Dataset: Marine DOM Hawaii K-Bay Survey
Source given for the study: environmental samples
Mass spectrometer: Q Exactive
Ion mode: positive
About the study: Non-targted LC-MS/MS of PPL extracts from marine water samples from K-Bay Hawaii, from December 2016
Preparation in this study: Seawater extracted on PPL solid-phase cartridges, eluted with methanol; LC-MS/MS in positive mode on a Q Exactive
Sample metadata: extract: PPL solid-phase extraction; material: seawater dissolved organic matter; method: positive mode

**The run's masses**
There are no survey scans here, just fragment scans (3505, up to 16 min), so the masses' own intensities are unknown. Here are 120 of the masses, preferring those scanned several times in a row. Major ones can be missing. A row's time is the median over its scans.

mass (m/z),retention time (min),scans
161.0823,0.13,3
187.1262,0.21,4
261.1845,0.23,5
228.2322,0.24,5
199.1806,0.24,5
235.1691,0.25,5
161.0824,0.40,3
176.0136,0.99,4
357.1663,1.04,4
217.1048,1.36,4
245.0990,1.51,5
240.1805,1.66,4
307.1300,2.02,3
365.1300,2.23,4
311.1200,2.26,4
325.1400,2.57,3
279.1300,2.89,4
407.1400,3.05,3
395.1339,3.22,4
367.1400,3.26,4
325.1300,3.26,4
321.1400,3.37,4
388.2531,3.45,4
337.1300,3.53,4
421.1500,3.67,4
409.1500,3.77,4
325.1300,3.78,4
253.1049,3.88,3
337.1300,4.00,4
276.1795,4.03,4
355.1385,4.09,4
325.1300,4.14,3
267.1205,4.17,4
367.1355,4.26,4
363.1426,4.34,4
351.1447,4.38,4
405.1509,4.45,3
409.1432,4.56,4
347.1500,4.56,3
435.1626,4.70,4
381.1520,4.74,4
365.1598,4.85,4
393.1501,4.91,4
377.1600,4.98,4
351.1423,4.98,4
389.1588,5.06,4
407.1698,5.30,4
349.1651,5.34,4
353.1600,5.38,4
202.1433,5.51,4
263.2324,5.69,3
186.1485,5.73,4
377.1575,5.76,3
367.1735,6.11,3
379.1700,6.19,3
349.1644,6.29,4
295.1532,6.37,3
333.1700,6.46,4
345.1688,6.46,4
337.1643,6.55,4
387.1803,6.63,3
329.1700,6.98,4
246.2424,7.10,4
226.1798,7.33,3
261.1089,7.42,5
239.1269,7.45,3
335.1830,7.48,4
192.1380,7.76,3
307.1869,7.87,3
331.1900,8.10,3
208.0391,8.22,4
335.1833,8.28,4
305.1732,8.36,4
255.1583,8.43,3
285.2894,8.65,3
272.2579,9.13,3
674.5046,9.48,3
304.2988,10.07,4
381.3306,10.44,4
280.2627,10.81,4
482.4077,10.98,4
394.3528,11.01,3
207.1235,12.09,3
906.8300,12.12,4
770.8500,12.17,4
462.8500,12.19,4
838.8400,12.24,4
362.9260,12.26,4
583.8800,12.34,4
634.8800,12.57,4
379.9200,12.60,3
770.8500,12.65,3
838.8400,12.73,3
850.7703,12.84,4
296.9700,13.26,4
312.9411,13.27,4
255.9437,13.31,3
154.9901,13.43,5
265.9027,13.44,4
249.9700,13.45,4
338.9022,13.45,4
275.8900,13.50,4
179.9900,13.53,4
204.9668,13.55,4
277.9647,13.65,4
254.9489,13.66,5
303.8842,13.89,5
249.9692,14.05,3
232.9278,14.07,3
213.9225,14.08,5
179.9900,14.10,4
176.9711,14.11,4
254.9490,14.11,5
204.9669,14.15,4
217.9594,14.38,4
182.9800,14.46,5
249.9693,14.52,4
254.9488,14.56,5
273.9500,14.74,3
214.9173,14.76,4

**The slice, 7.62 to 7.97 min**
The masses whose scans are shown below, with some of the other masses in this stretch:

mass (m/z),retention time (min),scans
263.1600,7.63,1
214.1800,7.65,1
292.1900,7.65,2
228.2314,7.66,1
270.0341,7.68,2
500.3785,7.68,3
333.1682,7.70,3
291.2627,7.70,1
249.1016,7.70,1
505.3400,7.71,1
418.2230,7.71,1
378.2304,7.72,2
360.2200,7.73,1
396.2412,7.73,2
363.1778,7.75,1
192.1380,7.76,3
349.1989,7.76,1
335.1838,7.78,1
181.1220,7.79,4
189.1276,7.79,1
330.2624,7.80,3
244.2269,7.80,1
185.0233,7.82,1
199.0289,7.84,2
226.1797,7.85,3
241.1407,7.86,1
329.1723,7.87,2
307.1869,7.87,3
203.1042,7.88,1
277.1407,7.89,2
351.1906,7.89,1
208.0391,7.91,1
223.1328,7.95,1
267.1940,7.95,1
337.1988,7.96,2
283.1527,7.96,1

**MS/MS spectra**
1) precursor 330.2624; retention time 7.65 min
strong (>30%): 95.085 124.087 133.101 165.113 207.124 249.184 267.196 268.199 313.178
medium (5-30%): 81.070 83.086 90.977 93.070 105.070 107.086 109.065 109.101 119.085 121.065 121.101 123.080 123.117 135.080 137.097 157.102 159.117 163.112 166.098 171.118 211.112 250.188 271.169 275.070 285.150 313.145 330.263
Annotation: Tentative composition C18H36NO4+. A better scan would help confirm this. Estimated probability 0.75.
Peak assignments: 81.070 C6H9+; 83.086 C6H11+; 93.070 C7H9+; 95.085 C7H11+; 105.070 C8H9+; 107.086 C8H11+; 109.065 C7H9O+; 109.101 C8H13+; 119.085 C9H11+; 121.065 C8H9O+; 121.101 C9H13+; 123.080 C8H11O+; 123.117 C9H15+; 133.101 C10H13+; 135.080 C9H11O+; 137.097 C9H13O+; 157.102 C12H13+; 159.117 C12H15+; 163.112 C11H15O+; 165.113 C7H17O4+; 171.118 C13H15+; 249.184 C16H25O2+; 267.196 C16H27O3+; 330.263 C18H36NO4+ precursor

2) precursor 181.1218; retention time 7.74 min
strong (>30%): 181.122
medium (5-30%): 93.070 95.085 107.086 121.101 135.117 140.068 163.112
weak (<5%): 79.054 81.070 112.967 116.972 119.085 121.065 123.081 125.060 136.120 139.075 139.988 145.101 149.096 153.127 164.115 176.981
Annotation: Likely Dihydroactinidiolide, CC1(C)CCCC2(C)OC(=O)C=C12 (C11H16O2, [M+H]+). Estimated probability 0.81. Class: Benzofurans.
Chance of each structure for C11H16O2 [M+H]+: Dihydroactinidiolide, CC1(C)CCCC2(C)OC(=O)C=C12 81%; none of these 19%
Peak assignments: 79.054 C6H7+; 81.070 C6H9+; 93.070 C7H9+; 95.085 C7H11+; 107.086 C8H11+; 119.085 C9H11+; 121.065 C8H9O+; 121.101 C9H13+; 123.081 C8H11O+; 125.060 C7H9O2+; 135.117 C10H15+; 139.075 C8H11O2+; 145.101 C11H13+; 149.096 C10H13O+; 153.127 C10H17O+; 163.112 C11H15O+; 181.122 C11H17O2+ precursor

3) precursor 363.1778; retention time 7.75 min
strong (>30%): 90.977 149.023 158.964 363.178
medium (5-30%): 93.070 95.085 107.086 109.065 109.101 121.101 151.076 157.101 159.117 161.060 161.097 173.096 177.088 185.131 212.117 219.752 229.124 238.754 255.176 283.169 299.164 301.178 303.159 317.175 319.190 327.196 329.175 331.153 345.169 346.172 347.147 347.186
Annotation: Tentative composition C20H27O6+. A better scan would help confirm this. Estimated probability 0.86.
Peak assignments: 93.070 C7H9+; 95.085 C7H11+; 107.086 C8H11+; 109.065 C7H9O+; 109.101 C8H13+; 121.101 C9H13+; 149.023 C8H5O3+; 151.076 C9H11O2+; 157.101 C12H13+; 159.117 C12H15+; 161.060 C10H9O2+; 161.097 C11H13O+; 173.096 C12H13O+; 255.176 C18H23O+; 283.169 C19H23O2+; 299.164 C19H23O3+; 301.178 C19H25O3+; 303.159 C18H23O4+; 317.175 C19H25O4+; 319.190 C19H27O4+; 331.153 C19H23O5+; 345.169 C20H25O5+; 347.147 C19H23O6+; 363.178 C20H27O6+ precursor

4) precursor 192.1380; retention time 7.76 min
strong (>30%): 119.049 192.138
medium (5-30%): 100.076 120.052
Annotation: Composition C12H18NO+; not identified further. Estimated probability 1.00. Class: Benzene and substituted derivatives.
Peak assignments: 100.076 C5H10NO+; 119.049 C8H7O+; 192.138 C12H18NO+ precursor

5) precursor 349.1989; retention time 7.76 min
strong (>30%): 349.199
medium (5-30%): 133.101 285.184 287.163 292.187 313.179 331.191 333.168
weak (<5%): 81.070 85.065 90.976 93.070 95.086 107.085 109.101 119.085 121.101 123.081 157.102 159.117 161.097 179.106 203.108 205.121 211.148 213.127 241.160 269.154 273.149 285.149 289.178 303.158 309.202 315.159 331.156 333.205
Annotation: Tentative composition C20H29O5+. Estimated probability 0.62.
Peak assignments: 81.070 C6H9+; 85.065 C5H9O+; 93.070 C7H9+; 95.086 C7H11+; 107.085 C8H11+; 109.101 C8H13+; 119.085 C9H11+; 121.101 C9H13+; 123.081 C8H11O+; 133.101 C10H13+; 157.102 C12H13+; 159.117 C12H15+; 161.097 C11H13O+; 179.106 C11H15O2+; 203.108 C13H15O2+; 211.148 C16H19+; 213.127 C15H17O+; 241.160 C17H21O+; 269.154 C18H21O2+; 273.149 C17H21O3+; 285.149 C18H21O3+; 285.184 C19H25O2+; 287.163 C18H23O3+; 303.158 C18H23O4+; 313.179 C20H25O3+; 315.159 C19H23O4+; 331.191 C20H27O4+; 333.168 C19H25O5+; 349.199 C20H29O5+ precursor

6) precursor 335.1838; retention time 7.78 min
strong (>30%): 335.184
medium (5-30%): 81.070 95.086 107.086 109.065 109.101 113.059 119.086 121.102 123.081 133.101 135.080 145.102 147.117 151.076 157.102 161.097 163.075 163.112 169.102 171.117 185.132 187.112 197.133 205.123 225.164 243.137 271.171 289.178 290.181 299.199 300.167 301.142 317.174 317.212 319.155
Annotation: Tentative composition C19H27O5+. Estimated probability 0.61.
Peak assignments: 81.070 C6H9+; 95.086 C7H11+; 107.086 C8H11+; 109.065 C7H9O+; 109.101 C8H13+; 113.059 C6H9O2+; 119.086 C9H11+; 121.102 C9H13+; 123.081 C8H11O+; 133.101 C10H13+; 135.080 C9H11O+; 145.102 C11H13+; 147.117 C11H15+; 151.076 C9H11O2+; 161.097 C11H13O+; 163.075 C10H11O2+; 163.112 C11H15O+; 169.102 C13H13+; 171.117 C13H15+; 185.132 C14H17+; 187.112 C13H15O+; 197.133 C15H17+; 205.123 C13H17O2+; 225.164 C17H21+; 243.137 C16H19O2+; 271.171 C18H23O2+; 289.178 C18H25O3+; 301.142 C18H21O4+; 317.174 C19H25O4+; 319.155 C18H23O5+; 335.184 C19H27O5+ precursor

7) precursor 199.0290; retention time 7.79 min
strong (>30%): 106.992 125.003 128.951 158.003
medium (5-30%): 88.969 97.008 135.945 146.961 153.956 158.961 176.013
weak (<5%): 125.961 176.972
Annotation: Reads as inorganic or metal-containing ion. A better scan would help confirm this. Estimated probability 0.77.

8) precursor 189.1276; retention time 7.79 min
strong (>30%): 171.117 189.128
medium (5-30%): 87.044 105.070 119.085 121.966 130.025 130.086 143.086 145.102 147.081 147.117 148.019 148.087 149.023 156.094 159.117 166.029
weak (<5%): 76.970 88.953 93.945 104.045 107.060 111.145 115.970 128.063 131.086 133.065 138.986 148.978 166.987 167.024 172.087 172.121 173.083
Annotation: Likely formula C13H16O ([M+H]+, ion C13H17O+). Estimated probability 0.81.
Chance of each structure for C13H16O [M+H]+: 2-methyl-3-prop-2-enyl-1,6,7,7a-tetrahydroinden-5-one, C=CCC1=C(C)CC2CCC(=O)C=C12 10%; 4-(2,3,4-trimethylphenyl)but-3-en-2-one, CC(=O)C=Cc1ccc(C)c(C)c1C 8%; 4-(2,3,5-trimethylphenyl)but-3-en-2-one, CC(=O)C=Cc1cc(C)cc(C)c1C 5%; none of these 77%
Peak assignments: 105.070 C8H9+; 119.085 C9H11+; 131.086 C10H11+; 133.065 C9H9O+; 143.086 C11H11+; 145.102 C11H13+; 147.081 C10H11O+; 147.117 C11H15+; 156.094 C12H12+•; 159.117 C12H15+; 171.117 C13H15+; 189.128 C13H17O+ precursor

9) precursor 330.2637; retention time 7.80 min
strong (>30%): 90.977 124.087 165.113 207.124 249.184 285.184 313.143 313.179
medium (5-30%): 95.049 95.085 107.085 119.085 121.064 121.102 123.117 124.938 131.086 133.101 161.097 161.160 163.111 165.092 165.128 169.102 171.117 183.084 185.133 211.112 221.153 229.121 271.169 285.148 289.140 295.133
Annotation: Tentative composition C18H36NO4+.

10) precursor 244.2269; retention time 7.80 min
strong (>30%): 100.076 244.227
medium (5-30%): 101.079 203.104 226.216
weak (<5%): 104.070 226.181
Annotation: Likely formula C14H29NO2 ([M+H]+, ion C14H30NO2+). Estimated probability 0.94.
Peak assignments: 100.076 C5H10NO+; 104.070 C4H10NO2+; 226.216 C14H28NO+; 244.227 C14H30NO2+ precursor

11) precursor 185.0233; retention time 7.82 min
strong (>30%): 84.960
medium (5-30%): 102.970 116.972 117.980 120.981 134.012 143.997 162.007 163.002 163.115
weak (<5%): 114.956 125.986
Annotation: Probably not a sample metabolite as such: calcium adduct ion, CaC5H9N2O3+. Estimated probability 0.93.

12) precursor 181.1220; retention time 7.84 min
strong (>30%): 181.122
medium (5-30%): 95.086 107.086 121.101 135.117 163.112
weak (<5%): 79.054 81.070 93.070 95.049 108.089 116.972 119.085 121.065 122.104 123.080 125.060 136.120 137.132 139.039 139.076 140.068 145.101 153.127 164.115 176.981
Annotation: Likely Dihydroactinidiolide, CC1(C)CCCC2(C)OC(=O)C=C12 (C11H16O2, [M+H]+). Estimated probability 0.82. Class: Benzofurans.
Chance of each structure for C11H16O2 [M+H]+: Dihydroactinidiolide, CC1(C)CCCC2(C)OC(=O)C=C12 82%; none of these 18%
Peak assignments: 79.054 C6H7+; 81.070 C6H9+; 93.070 C7H9+; 95.049 C6H7O+; 95.086 C7H11+; 107.086 C8H11+; 119.085 C9H11+; 121.065 C8H9O+; 121.101 C9H13+; 123.080 C8H11O+; 125.060 C7H9O2+; 135.117 C10H15+; 137.132 C10H17+; 139.076 C8H11O2+; 145.101 C11H13+; 153.127 C10H17O+; 163.112 C11H15O+; 181.122 C11H17O2+ precursor

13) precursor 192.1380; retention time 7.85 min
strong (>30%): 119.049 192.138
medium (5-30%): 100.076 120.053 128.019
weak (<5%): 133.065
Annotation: Composition C12H18NO+; not identified further. Estimated probability 1.00. Class: Benzene and substituted derivatives.
Peak assignments: 100.076 C5H10NO+; 119.049 C8H7O+; 133.065 C9H9O+; 192.138 C12H18NO+ precursor

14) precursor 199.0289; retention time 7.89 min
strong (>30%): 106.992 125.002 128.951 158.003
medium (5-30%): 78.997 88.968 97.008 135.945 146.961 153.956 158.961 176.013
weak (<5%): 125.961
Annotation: Probably not a sample metabolite as such: iron adduct ion, FeC7H13NO2+. A better scan would help confirm this. Estimated probability 0.95.

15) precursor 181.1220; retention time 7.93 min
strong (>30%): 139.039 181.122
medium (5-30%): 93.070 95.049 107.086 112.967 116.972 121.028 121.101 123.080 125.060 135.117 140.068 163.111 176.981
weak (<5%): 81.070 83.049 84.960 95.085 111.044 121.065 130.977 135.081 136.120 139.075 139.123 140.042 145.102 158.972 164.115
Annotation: Likely formula C11H16O2 ([M+H]+, ion C11H17O2+). Estimated probability 0.72.
Chance of each structure for C11H16O2 [M+H]+: Dihydroactinidiolide, CC1(C)CCCC2(C)OC(=O)C=C12 16%; none of these 84%
Peak assignments: 81.070 C6H9+; 83.049 C5H7O+; 93.070 C7H9+; 95.049 C6H7O+; 95.085 C7H11+; 107.086 C8H11+; 111.044 C6H7O2+; 121.065 C8H9O+; 121.101 C9H13+; 123.080 C8H11O+; 125.060 C7H9O2+; 135.081 C9H11O+; 135.117 C10H15+; 139.075 C8H11O2+; 145.102 C11H13+; 163.111 C11H15O+; 181.122 C11H17O2+ precursor

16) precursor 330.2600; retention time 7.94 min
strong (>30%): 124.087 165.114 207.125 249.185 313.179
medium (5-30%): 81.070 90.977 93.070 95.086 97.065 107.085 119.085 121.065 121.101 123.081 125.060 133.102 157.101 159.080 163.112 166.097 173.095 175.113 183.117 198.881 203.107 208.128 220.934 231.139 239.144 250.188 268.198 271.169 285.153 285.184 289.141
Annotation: Small ions: 125.060 C7H9O2+, 121.101 C9H13+, 119.085 C9H11+, 107.085 C8H11+, 95.086 C7H11+, 93.070 C7H9+, 81.070 C6H9+. Formula: undetermined. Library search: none.

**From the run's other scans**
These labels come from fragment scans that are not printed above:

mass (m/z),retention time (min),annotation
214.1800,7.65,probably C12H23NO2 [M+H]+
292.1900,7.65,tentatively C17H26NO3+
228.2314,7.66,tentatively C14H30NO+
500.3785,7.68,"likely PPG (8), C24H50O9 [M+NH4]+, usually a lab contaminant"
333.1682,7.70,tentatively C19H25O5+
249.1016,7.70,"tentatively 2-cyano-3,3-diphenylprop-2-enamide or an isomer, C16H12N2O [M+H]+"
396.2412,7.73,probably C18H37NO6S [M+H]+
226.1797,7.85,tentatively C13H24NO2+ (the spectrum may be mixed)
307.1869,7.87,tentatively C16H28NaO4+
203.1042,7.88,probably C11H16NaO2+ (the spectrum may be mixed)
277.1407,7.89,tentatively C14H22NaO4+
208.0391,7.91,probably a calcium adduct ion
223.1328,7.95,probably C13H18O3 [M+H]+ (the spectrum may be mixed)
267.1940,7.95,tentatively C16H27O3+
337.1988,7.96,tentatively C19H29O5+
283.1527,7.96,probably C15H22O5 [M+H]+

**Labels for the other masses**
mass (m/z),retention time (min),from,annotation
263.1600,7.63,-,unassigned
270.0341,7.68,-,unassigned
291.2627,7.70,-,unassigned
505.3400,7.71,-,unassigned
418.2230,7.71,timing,probably [M+Na]+ of the molecule that gives 396.2412 (C18H37NO6S)
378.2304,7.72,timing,probably [M+H-H2O]+ of the molecule that gives 396.2412 (C18H37NO6S)
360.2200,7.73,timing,probably [M+H-2H2O]+ of the molecule that gives 396.2412 (C18H37NO6S)
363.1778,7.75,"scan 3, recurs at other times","tentatively C20H27O6+ (perhaps background, or a peak's tail)"
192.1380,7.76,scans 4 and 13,C12H18NO+
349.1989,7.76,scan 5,tentatively C20H29O5+
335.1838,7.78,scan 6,tentatively C19H27O5+
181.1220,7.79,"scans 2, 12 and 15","likely Dihydroactinidiolide, C11H16O2 [M+H]+"
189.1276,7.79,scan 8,probably C13H16O [M+H]+
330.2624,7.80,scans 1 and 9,tentatively C18H36NO4+
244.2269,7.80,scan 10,probably C14H29NO2 [M+H]+
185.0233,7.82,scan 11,probably a calcium adduct ion
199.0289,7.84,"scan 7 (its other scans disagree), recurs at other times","probably an inorganic or metal-containing ion (perhaps background, or a peak's tail)"
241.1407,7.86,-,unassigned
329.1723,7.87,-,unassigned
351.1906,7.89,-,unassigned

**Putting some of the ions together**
- At 7.73 min, 4 masses probably come from one molecule, C18H37NO6S: 396.2412 [M+H]+, 418.2230 [M+Na]+, 378.2304 [M+H-H2O]+ and 360.2200 [M+H-2H2O]+.